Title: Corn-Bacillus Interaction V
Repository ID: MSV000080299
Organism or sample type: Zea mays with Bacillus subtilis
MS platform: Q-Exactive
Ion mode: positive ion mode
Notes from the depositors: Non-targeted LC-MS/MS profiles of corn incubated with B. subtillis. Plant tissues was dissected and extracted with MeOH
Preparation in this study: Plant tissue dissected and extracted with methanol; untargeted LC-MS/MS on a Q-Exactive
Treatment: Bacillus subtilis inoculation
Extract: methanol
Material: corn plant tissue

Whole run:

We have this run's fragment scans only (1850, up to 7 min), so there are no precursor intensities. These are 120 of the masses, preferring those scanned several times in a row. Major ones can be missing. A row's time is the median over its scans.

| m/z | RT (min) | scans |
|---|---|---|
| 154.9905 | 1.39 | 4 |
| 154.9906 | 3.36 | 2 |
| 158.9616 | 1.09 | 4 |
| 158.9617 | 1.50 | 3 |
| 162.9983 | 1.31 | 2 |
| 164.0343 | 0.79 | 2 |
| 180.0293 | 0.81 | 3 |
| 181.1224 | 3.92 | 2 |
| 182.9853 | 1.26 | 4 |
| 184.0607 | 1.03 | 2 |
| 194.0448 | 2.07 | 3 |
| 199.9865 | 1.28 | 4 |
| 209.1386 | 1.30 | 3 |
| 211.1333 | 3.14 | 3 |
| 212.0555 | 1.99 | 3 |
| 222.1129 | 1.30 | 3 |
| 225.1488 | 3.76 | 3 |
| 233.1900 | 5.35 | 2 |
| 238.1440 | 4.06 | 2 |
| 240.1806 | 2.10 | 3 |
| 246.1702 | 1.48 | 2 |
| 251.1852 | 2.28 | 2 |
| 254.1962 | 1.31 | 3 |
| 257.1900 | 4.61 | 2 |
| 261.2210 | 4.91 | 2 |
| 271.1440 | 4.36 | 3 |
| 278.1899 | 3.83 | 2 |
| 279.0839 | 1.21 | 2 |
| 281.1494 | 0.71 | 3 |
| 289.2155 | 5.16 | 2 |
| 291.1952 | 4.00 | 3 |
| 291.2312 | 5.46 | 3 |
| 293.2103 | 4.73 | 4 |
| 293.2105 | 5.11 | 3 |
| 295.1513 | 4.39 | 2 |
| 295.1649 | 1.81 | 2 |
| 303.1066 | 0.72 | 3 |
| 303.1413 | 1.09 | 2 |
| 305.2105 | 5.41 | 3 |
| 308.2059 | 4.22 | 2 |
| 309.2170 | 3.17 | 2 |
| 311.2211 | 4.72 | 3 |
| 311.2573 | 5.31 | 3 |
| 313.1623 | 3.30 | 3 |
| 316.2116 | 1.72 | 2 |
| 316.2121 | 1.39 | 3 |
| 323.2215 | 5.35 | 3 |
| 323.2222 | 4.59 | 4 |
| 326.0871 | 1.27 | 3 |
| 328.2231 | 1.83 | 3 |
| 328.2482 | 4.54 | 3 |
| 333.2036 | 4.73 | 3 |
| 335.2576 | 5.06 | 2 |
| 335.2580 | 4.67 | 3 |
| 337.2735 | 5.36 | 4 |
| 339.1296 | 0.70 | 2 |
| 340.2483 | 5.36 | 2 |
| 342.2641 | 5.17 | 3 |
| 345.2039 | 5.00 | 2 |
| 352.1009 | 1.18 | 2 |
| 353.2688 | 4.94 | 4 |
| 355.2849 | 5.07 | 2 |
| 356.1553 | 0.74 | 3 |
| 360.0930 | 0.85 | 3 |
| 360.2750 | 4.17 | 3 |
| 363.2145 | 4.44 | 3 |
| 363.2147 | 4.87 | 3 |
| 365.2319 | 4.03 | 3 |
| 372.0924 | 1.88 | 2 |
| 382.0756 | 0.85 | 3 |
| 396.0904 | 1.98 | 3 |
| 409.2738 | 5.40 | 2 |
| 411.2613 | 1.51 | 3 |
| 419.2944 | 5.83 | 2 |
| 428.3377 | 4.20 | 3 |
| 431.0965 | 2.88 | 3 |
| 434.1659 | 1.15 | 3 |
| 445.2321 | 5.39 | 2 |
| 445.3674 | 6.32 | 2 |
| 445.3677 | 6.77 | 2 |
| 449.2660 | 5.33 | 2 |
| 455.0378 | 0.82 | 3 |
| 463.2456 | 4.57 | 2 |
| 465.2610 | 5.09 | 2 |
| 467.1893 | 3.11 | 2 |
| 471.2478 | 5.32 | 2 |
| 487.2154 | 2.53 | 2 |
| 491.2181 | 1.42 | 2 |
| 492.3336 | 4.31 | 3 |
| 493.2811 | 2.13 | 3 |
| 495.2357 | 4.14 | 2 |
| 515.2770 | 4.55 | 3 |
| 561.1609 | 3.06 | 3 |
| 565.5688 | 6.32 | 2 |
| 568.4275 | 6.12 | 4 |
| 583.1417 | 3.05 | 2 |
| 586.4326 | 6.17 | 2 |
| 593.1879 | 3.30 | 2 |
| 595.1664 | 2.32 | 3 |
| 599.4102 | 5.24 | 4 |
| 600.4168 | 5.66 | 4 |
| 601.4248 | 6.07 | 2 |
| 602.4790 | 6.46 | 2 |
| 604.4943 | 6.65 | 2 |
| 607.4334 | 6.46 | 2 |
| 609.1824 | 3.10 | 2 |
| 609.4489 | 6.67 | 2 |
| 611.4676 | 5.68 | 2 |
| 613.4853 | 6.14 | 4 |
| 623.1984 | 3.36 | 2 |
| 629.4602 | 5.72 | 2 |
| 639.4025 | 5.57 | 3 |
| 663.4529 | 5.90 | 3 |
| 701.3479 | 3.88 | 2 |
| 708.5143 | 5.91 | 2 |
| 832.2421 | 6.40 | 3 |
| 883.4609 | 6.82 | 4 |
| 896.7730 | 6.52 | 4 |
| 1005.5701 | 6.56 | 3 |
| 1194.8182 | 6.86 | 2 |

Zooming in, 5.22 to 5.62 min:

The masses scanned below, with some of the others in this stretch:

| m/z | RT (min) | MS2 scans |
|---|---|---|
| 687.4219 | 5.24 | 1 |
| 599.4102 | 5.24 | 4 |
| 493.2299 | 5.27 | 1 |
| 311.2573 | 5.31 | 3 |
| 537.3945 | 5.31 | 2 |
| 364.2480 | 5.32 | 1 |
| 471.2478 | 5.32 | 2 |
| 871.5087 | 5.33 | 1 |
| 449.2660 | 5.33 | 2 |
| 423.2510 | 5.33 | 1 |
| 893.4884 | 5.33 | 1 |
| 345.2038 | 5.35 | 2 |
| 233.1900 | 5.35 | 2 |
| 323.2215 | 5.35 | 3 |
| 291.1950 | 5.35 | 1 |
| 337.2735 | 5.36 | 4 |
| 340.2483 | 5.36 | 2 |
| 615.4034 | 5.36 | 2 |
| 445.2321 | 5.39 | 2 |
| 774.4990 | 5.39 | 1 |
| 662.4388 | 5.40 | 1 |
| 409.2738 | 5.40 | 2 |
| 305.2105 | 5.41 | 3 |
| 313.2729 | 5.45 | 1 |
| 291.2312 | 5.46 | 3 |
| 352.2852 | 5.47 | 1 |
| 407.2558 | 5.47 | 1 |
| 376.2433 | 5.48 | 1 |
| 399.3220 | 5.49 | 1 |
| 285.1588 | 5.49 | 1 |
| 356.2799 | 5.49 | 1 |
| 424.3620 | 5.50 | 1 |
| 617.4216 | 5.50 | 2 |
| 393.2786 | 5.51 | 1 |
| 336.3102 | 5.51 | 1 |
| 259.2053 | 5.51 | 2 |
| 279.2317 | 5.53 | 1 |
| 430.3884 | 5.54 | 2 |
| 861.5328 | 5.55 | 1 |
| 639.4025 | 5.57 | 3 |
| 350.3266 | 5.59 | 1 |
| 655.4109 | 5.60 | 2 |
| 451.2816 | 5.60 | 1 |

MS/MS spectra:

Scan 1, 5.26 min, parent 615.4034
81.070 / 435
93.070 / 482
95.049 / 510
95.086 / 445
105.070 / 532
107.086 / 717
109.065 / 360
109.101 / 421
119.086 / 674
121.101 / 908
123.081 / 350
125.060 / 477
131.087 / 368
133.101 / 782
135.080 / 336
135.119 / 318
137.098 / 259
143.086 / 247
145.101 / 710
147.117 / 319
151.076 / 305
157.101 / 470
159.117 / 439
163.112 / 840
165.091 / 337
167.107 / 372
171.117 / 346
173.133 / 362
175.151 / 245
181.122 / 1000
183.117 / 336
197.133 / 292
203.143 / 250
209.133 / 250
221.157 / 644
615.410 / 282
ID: Ion formula probably C40H55O5+. Confidence 0.68.
Peak formulas, by exact mass:
  81.070: C6H9+
  93.070: C7H9+
  95.049: C6H7O+
  95.086: C7H11+
  105.070: C8H9+
  107.086: C8H11+
  109.065: C7H9O+
  109.101: C8H13+
  119.086: C9H11+
  121.101: C9H13+
  123.081: C8H11O+
  125.060: C7H9O2+
  133.101: C10H13+
  135.080: C9H11O+
  143.086: C11H11+
  145.101: C11H13+
  147.117: C11H15+
  151.076: C9H11O2+
  157.101: C12H13+
  159.117: C12H15+
  163.112: C11H15O+
  165.091: C10H13O2+
  167.107: C10H15O2+
  171.117: C13H15+
  173.133: C13H17+
  181.122: C11H17O2+
  183.117: C14H15+
  197.133: C15H17+
  203.143: C14H19O+
  209.133: C16H17+
  615.410: precursor

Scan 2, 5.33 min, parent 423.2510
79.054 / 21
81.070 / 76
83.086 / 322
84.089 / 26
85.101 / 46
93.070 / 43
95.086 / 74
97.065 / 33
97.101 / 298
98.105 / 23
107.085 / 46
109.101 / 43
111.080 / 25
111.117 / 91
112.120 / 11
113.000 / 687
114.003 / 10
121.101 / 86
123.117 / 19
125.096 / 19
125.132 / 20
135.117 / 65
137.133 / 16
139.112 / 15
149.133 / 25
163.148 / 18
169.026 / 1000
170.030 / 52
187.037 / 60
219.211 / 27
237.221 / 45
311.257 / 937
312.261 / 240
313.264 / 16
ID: Ion C20H40O7P+, likely [M+H]+ of C20H39O7P; structure open. Confidence 0.94. Likely class: Glycerophospholipids.
Possible structures for C20H39O7P [M+H]+ (probability):
  CCCCCCC=CCCCCCCCC(=O)OCC(O)COP(=O)(O)OC (in silico) 0.18
  something else 0.82
Peak formulas, by exact mass:
  81.070: C6H9+
  83.086: C6H11+
  85.101: C6H13+
  93.070: C7H9+
  95.086: C7H11+
  97.101: C7H13+
  107.085: C8H11+
  109.101: C8H13+
  111.117: C8H15+
  113.000: CH6O4P+
  121.101: C9H13+
  135.117: C10H15+
  169.026: C4H10O5P+
  187.037: C4H12O6P+
  237.221: C16H29O+ loss of C4H11O6P
  311.257: C19H35O3+ loss of CH5O4P

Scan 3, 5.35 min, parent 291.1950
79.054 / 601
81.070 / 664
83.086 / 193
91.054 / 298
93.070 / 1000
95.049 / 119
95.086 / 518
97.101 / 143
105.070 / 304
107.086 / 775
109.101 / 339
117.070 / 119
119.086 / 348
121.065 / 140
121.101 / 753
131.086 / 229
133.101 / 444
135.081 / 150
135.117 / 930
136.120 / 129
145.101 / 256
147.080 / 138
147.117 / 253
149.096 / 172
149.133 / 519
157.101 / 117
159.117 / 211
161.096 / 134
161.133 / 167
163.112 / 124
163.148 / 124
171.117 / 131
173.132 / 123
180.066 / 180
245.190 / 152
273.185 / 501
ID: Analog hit: FA 18:3;O | [M+H-H2O]+ | delta +13.9793 | +O -H2. That gives C18H27O3+. Probably CH2 oxidized to a carbonyl; the site is not known. The link is tentative.
Peak formulas, by exact mass:
  79.054: C6H7+
  81.070: C6H9+
  83.086: C6H11+
  91.054: C7H7+
  93.070: C7H9+ loss of C11H18O3
  95.049: C6H7O+ loss of C12H20O2
  95.086: C7H11+ loss of C11H16O3
  97.101: C7H13+ loss of C11H14O3
  105.070: C8H9+ loss of C10H18O3
  107.086: C8H11+ loss of C10H16O3
  109.101: C8H13+ loss of C10H14O3
  119.086: C9H11+ loss of C9H16O3
  121.065: C8H9O+ loss of C10H18O2
  121.101: C9H13+ loss of C9H14O3
  131.086: C10H11+ loss of C8H16O3
  133.101: C10H13+ loss of C8H14O3
  135.081: C9H11O+ loss of C9H16O2
  135.117: C10H15+ loss of C8H12O3
  145.101: C11H13+ loss of C7H14O3
  147.080: C10H11O+ loss of C8H16O2
  147.117: C11H15+ loss of C7H12O3
  149.096: C10H13O+ loss of C8H14O2
  149.133: C11H17+ loss of C7H10O3
  159.117: C12H15+ loss of C6H12O3
  161.096: C11H13O+ loss of C7H14O2
  161.133: C12H17+ loss of C6H10O3
  163.112: C11H15O+ loss of C7H12O2
  163.148: C12H19+ loss of C6H8O3
  171.117: C13H15+ loss of C5H12O3
  173.132: C13H17+ loss of C5H10O3
  245.190: C17H25O+ loss of CH2O2
  273.185: C18H25O2+ loss of H2O

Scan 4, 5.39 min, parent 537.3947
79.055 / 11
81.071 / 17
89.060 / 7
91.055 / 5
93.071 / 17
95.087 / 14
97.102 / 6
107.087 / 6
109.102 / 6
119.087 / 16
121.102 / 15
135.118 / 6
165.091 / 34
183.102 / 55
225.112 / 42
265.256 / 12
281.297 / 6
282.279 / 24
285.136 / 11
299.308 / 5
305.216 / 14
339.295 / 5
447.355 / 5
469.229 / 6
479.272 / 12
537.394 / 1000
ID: Ion formula probably C30H58NaO4S+. This scan alone may not settle the call. Confidence 0.74.
Peak formulas, by exact mass:
  79.055: C6H7+
  81.071: C6H9+
  91.055: C7H7+
  93.071: C7H9+
  95.087: C7H11+
  97.102: C7H13+
  107.087: C8H11+
  109.102: C8H13+
  165.091: C10H13O2+
  183.102: C10H15O3+
  305.216: C16H33O3S+
  537.394: precursor

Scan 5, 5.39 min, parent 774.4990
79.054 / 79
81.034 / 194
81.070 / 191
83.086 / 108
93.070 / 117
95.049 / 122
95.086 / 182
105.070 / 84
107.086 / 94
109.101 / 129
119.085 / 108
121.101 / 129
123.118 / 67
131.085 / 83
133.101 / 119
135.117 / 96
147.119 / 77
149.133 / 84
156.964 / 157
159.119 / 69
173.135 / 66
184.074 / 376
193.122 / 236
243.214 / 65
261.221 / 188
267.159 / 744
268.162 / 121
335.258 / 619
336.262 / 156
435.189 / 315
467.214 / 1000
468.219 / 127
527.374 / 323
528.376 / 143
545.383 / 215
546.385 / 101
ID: Fragments with one fitting formula: 149.133 C11H17+, 135.117 C10H15+, 133.101 C10H13+, 131.085 C10H11+, 121.101 C9H13+, 119.085 C9H11+, 109.101 C8H13+, 107.086 C8H11+, 105.070 C8H9+, 95.086 C7H11+, 93.070 C7H9+, 83.086 C6H11+, 81.070 C6H9+, 81.034 C5H5O+, 79.054 C6H7+. No formula scored well. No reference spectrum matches.

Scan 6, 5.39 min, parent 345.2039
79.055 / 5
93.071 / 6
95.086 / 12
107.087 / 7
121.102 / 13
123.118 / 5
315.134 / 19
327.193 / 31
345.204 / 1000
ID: Ion C19H30NaO4+, likely [M+Na]+ of C19H30O4; structure open. Confidence 0.90.
Peak formulas, by exact mass:
  79.055: C6H7+
  93.071: C7H9+
  95.086: C7H11+
  327.193: C19H28NaO3+ loss of H2O
  345.204: precursor

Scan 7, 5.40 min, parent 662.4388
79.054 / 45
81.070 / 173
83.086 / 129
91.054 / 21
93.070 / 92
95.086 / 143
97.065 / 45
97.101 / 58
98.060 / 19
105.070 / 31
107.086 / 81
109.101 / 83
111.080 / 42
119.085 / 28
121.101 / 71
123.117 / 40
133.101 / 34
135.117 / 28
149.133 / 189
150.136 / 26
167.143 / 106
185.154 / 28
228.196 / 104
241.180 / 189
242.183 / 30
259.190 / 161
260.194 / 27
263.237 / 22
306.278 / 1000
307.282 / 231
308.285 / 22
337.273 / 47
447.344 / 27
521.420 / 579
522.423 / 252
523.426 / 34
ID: Ion formula probably C34H65NO9P+.
Peak formulas, by exact mass:
  79.054: C6H7+
  81.070: C6H9+
  83.086: C6H11+
  93.070: C7H9+
  95.086: C7H11+
  97.065: C6H9O+
  97.101: C7H13+
  107.086: C8H11+
  109.101: C8H13+
  111.080: C7H11O+
  121.101: C9H13+
  149.133: C11H17+
  167.143: C11H19O+
  228.196: C13H26NO2+
  241.180: C14H25O3+
  259.190: C14H27O4+
  306.278: C20H36NO+
  337.273: C21H37O3+
  521.420: C32H57O5+ loss of C2H8NO4P

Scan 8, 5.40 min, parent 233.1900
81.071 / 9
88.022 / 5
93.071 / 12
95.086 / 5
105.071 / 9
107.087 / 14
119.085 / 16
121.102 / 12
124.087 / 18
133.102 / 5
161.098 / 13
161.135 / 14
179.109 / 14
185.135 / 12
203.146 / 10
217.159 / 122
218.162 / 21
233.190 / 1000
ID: Ion C16H25O+, likely [M+H]+ of C16H24O; structure open. This scan alone may not settle the call. Confidence 0.75.
Peak formulas, by exact mass:
  81.071: C6H9+ loss of C10H16O
  93.071: C7H9+ loss of C9H16O
  95.086: C7H11+ loss of C9H14O
  105.071: C8H9+ loss of C8H16O
  119.085: C9H11+ loss of C7H14O
  217.159: C15H21O+ loss of CH4
  233.190: precursor

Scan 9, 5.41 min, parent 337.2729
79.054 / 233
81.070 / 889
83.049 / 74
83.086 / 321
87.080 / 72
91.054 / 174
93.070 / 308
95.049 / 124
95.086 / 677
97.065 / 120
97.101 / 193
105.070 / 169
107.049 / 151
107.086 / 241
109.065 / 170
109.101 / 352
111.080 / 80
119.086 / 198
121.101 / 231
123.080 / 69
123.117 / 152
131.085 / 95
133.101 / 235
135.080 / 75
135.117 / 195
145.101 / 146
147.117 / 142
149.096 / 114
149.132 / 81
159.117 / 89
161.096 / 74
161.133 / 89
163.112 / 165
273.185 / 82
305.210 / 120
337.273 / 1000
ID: Tentatively the lipid MG 18:2 (C21H38O4, [M+H-H2O]+). Confidence 0.56.
Peak formulas, by exact mass:
  79.054: C6H7+
  81.070: C6H9+
  83.049: C5H7O+
  83.086: C6H11+
  87.080: C5H11O+
  91.054: C7H7+
  93.070: C7H9+
  95.049: C6H7O+
  95.086: C7H11+
  97.065: C6H9O+
  97.101: C7H13+
  105.070: C8H9+
  107.049: C7H7O+
  107.086: C8H11+
  109.065: C7H9O+
  109.101: C8H13+
  111.080: C7H11O+
  119.086: C9H11+
  121.101: C9H13+
  123.080: C8H11O+
  123.117: C9H15+
  131.085: C10H11+
  133.101: C10H13+
  135.080: C9H11O+
  135.117: C10H15+
  145.101: C11H13+
  147.117: C11H15+ loss of C10H22O3
  149.096: C10H13O+ loss of C11H24O2
  149.132: C11H17+ loss of C10H20O3
  159.117: C12H15+
  161.096: C11H13O+
  161.133: C12H17+ loss of C9H20O3
  163.112: C11H15O+ loss of C10H22O2
  337.273: precursor

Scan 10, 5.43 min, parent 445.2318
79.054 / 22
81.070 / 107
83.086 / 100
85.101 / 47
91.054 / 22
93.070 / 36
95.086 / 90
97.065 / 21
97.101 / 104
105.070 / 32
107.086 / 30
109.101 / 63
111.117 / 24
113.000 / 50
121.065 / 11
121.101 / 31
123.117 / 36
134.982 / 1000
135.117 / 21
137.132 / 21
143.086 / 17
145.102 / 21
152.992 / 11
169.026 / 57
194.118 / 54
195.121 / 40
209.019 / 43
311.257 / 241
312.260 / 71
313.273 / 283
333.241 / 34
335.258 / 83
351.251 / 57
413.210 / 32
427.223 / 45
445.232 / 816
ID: Elutes with scan 2, and the two masses fit one molecule, C20H39O7P, as [M+H]+ there and [M+Na]+ here. That would make the ion C20H39NaO7P+.
Possible structures for C20H39O7P [M+Na]+ (probability):
  CCCCCCC=CCCCCCCCC(=O)OCC(O)COP(=O)(O)OC (in silico) 0.12
  something else 0.88
Peak formulas, by exact mass:
  81.070: C6H9+
  83.086: C6H11+
  85.101: C6H13+
  95.086: C7H11+
  97.101: C7H13+
  109.101: C8H13+
  134.982: CH5NaO4P+
  209.019: C4H11NaO6P+
  313.273: C19H37O3+ loss of CH2NaO4P
  351.251: C19H36NaO4+ loss of CH3O3P
  427.223: C20H37NaO6P+ loss of H2O
  445.232: precursor

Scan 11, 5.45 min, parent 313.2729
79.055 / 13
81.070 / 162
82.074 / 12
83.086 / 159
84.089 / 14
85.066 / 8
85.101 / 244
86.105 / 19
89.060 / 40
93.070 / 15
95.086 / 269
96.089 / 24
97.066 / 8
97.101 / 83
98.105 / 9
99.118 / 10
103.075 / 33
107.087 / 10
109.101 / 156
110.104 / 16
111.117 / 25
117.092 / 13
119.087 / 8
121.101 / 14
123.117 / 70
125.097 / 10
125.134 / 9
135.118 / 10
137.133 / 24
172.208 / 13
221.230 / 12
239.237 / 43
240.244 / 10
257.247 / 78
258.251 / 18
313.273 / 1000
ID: Probably MG 16:0, C19H38O4, as [M+H-H2O]+. Confidence 0.71.
Peak formulas, by exact mass:
  79.055: C6H7+
  81.070: C6H9+
  83.086: C6H11+
  85.101: C6H13+
  93.070: C7H9+
  95.086: C7H11+
  97.101: C7H13+
  103.075: C5H11O2+
  109.101: C8H13+
  111.117: C8H15+
  121.101: C9H13+
  123.117: C9H15+ loss of C10H22O3
  137.133: C10H17+ loss of C9H20O3
  239.237: C16H31O+ loss of C3H6O2
  257.247: C16H33O2+ loss of C3H4O
  313.273: precursor

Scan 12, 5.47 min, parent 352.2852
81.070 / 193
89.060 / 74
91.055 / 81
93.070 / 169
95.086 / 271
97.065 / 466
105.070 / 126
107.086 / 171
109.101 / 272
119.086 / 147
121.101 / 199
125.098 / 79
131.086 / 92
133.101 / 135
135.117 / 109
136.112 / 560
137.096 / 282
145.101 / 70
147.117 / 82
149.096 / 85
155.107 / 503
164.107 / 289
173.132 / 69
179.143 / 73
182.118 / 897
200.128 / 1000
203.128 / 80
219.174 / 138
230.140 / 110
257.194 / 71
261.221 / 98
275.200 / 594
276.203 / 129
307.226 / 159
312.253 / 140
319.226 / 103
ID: Ion formula probably C21H38NO3+. Confidence 0.81.
Peak formulas, by exact mass:
  81.070: C6H9+
  91.055: C7H7+
  93.070: C7H9+
  95.086: C7H11+
  97.065: C6H9O+
  105.070: C8H9+
  107.086: C8H11+
  109.101: C8H13+
  119.086: C9H11+
  121.101: C9H13+
  131.086: C10H11+
  133.101: C10H13+
  135.117: C10H15+
  136.112: C9H14N+
  137.096: C9H13O+
  145.101: C11H13+
  147.117: C11H15+
  149.096: C10H13O+
  155.107: C9H15O2+ loss of C12H23NO
  164.107: C10H14NO+ loss of C11H24O2
  173.132: C13H17+
  179.143: C12H19O+ loss of C9H19NO2
  182.118: C10H16NO2+ loss of C11H22O
  200.128: C10H18NO3+ loss of C11H20
  219.174: C15H23O+ loss of C6H15NO2
  261.221: C18H29O+ loss of C3H9NO2
  275.200: C18H27O2+
  307.226: C19H31O3+ loss of C2H7N
  312.253: C18H34NO3+ loss of C3H4

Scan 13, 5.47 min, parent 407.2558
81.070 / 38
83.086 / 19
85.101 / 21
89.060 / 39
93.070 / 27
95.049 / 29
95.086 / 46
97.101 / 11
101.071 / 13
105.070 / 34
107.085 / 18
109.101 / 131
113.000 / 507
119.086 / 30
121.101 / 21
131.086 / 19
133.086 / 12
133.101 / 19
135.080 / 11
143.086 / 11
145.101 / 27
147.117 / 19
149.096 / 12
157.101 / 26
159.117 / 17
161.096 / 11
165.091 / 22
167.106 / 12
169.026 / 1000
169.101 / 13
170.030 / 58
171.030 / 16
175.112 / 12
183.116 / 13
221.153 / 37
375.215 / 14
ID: Ion C20H40O6P+, likely [M+H]+ of C20H39O6P; structure open. This scan alone may not settle the call. Confidence 0.76.
Possible structures (probability):
  CCCCCCCCCCCCCCCC(=O)OCC1COP(=O)(OC)O1 as [M+H]+ (in silico) 0.11
  CCCCCCCCCCCCCCCC(=O)OCC(O)COP(=O)(O)OC as [M+H-H2O]+ 0.06
  something else 0.83
Peak formulas, by exact mass:
  95.086: C7H11+
  109.101: C8H13+
  113.000: CH6O4P+
  169.026: C4H10O5P+

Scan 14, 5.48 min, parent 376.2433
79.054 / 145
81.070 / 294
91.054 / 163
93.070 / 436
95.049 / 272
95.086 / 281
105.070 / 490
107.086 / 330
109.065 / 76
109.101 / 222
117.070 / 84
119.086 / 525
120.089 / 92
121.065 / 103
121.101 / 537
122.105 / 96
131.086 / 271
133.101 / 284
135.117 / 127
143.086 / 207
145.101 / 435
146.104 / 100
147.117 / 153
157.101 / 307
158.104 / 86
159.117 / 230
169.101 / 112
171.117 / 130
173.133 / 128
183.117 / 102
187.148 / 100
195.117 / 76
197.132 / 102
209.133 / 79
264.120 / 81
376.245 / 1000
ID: Fragments with one fitting formula: 173.133 C13H17+, 171.117 C13H15+, 169.101 C13H13+, 159.117 C12H15+, 157.101 C12H13+, 147.117 C11H15+, 145.101 C11H13+, 143.086 C11H11+, 135.117 C10H15+, 133.101 C10H13+, 131.086 C10H11+, 121.101 C9H13+, 119.086 C9H11+, 117.070 C9H9+, 109.101 C8H13+, 107.086 C8H11+, 105.070 C8H9+, 95.086 C7H11+, 93.070 C7H9+, 91.054 C7H7+, 81.070 C6H9+, 79.054 C6H7+. Tentative formulas, best first: C17H34N3O6+, score 0.20. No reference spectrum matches.

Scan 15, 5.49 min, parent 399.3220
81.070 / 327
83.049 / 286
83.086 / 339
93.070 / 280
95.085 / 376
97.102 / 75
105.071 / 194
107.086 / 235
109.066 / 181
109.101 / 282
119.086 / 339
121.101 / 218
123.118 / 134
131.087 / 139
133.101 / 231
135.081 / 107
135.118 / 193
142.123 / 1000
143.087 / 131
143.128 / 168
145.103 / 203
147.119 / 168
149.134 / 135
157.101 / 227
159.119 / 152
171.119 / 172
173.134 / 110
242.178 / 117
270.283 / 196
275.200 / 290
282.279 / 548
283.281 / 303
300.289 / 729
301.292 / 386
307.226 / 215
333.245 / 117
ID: Fragments with one fitting formula: 157.101 C12H13+, 135.081 C9H11O+, 133.101 C10H13+, 123.118 C9H15+, 121.101 C9H13+, 119.086 C9H11+, 109.101 C8H13+, 107.086 C8H11+, 97.102 C7H13+, 95.085 C7H11+, 93.070 C7H9+, 83.086 C6H11+, 83.049 C5H7O+, 81.070 C6H9+. Tentative formulas, best first: C22H43N2O4+, score 0.40. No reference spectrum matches.

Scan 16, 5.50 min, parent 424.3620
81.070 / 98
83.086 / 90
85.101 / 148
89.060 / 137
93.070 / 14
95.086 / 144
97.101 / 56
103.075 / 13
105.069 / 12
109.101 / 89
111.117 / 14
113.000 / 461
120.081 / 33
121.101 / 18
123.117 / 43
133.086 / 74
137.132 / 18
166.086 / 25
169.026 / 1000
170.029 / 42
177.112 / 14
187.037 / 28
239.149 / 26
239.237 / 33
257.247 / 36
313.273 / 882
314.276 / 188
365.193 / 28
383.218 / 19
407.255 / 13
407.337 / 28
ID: Ion formula probably C22H50NO6+. Much of the strong signal is not assigned to this ion.

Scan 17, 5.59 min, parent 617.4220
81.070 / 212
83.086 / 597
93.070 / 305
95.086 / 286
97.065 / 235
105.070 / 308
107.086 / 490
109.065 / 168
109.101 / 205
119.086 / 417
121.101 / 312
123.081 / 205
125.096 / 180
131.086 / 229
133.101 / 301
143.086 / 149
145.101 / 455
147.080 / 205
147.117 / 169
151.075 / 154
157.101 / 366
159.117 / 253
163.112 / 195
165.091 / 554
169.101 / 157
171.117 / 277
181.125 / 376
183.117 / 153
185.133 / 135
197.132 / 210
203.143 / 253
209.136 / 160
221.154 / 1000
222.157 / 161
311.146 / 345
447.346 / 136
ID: Ion C40H57O5+, likely [M+H]+ of C40H56O5; structure open. Confidence 0.86. Likely class: Prenol lipids.
Peak formulas, by exact mass:
  81.070: C6H9+
  83.086: C6H11+
  93.070: C7H9+
  95.086: C7H11+
  97.065: C6H9O+
  105.070: C8H9+
  107.086: C8H11+
  109.065: C7H9O+
  109.101: C8H13+
  119.086: C9H11+
  121.101: C9H13+
  123.081: C8H11O+
  125.096: C8H13O+
  131.086: C10H11+
  133.101: C10H13+
  143.086: C11H11+
  145.101: C11H13+
  147.080: C10H11O+
  147.117: C11H15+
  151.075: C9H11O2+
  157.101: C12H13+
  159.117: C12H15+
  163.112: C11H15O+
  165.091: C10H13O2+
  169.101: C13H13+
  171.117: C13H15+
  183.117: C14H15+
  185.133: C14H17+
  197.132: C15H17+
  203.143: C14H19O+
  221.154: C14H21O2+
  447.346: C28H47O4+ loss of C12H10O

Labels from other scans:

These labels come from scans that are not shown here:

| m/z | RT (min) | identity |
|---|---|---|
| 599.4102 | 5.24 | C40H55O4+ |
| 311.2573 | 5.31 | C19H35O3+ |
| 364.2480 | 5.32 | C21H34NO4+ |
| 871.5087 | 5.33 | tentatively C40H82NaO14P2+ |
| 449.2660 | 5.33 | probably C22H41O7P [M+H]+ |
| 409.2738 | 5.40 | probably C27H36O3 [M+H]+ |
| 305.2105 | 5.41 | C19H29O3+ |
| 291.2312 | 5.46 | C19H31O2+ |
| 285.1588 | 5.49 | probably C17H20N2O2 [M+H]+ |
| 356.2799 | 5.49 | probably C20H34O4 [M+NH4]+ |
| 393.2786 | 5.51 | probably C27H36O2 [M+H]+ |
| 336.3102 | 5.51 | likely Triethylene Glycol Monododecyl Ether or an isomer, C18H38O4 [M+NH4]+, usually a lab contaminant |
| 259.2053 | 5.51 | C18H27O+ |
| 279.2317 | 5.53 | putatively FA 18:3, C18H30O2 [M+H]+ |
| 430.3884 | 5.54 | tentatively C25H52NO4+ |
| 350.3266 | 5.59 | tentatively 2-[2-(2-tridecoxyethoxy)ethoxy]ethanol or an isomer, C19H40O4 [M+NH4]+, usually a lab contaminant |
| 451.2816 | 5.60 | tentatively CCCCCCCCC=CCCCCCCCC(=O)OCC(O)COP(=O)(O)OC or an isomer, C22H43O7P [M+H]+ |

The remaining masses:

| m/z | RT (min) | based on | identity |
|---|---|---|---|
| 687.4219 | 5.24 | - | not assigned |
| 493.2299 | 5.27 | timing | probably [M+2Na-H]+ of the molecule that gives 449.2660 (C22H41O7P) |
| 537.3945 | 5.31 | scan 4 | tentatively C30H58NaO4S+ |
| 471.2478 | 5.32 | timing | probably [M+Na]+ of the molecule that gives 449.2660 (C22H41O7P) |
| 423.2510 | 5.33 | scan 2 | probably C20H39O7P [M+H]+ |
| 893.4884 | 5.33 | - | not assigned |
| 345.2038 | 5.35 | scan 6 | probably C19H30O4 [M+Na]+ |
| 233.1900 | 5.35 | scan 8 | probably C16H24O [M+H]+ |
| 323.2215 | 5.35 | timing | probably [M+H]+ of the molecule that gives 345.2038 (C19H30O4) |
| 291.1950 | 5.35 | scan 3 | C18H27O3+ |
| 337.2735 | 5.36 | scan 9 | tentatively MG 18:2, C21H38O4 [M+H-H2O]+ |
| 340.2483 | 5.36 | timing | probably [M+NH4]+ of the molecule that gives 345.2038 (C19H30O4) |
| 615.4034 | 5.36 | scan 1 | tentatively C40H55O5+ |
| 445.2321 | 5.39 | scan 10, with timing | probably [M+Na]+ of the molecule that gives 423.2510 (C20H39O7P) |
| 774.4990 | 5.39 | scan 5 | not assigned |
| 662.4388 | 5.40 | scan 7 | tentatively C34H65NO9P+ |
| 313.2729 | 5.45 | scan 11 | likely MG 16:0, C19H38O4 [M+H-H2O]+ |
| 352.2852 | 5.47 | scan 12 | tentatively C21H38NO3+ |
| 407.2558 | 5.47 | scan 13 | probably C20H39O6P [M+H]+ |
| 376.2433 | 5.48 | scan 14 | not assigned |
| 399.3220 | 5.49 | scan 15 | not assigned |
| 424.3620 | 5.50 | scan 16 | tentatively C22H50NO6+ (the spectrum may be mixed) |
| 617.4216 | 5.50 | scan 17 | probably C40H56O5 [M+H]+ |
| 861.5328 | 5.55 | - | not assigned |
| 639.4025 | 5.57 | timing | probably [M+Na]+ of the molecule that gives 617.4216 (C40H56O5) |
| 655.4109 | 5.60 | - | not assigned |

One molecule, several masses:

- At 5.33 min, 3 masses probably come from one molecule, C22H41O7P: 449.2660 [M+H]+, 471.2478 [M+Na]+ and 493.2299 [M+2Na-H]+.
- At 5.33 min, 2 masses probably come from one molecule, C20H39O7P: 423.2510 [M+H]+ and 445.2321 [M+Na]+.
- At 5.35 min, 3 masses probably come from one molecule, C19H30O4: 345.2038 [M+Na]+, 323.2215 [M+H]+ and 340.2483 [M+NH4]+.
- At 5.50 min, 2 masses probably come from one molecule, C40H56O5: 617.4216 [M+H]+ and 639.4025 [M+Na]+.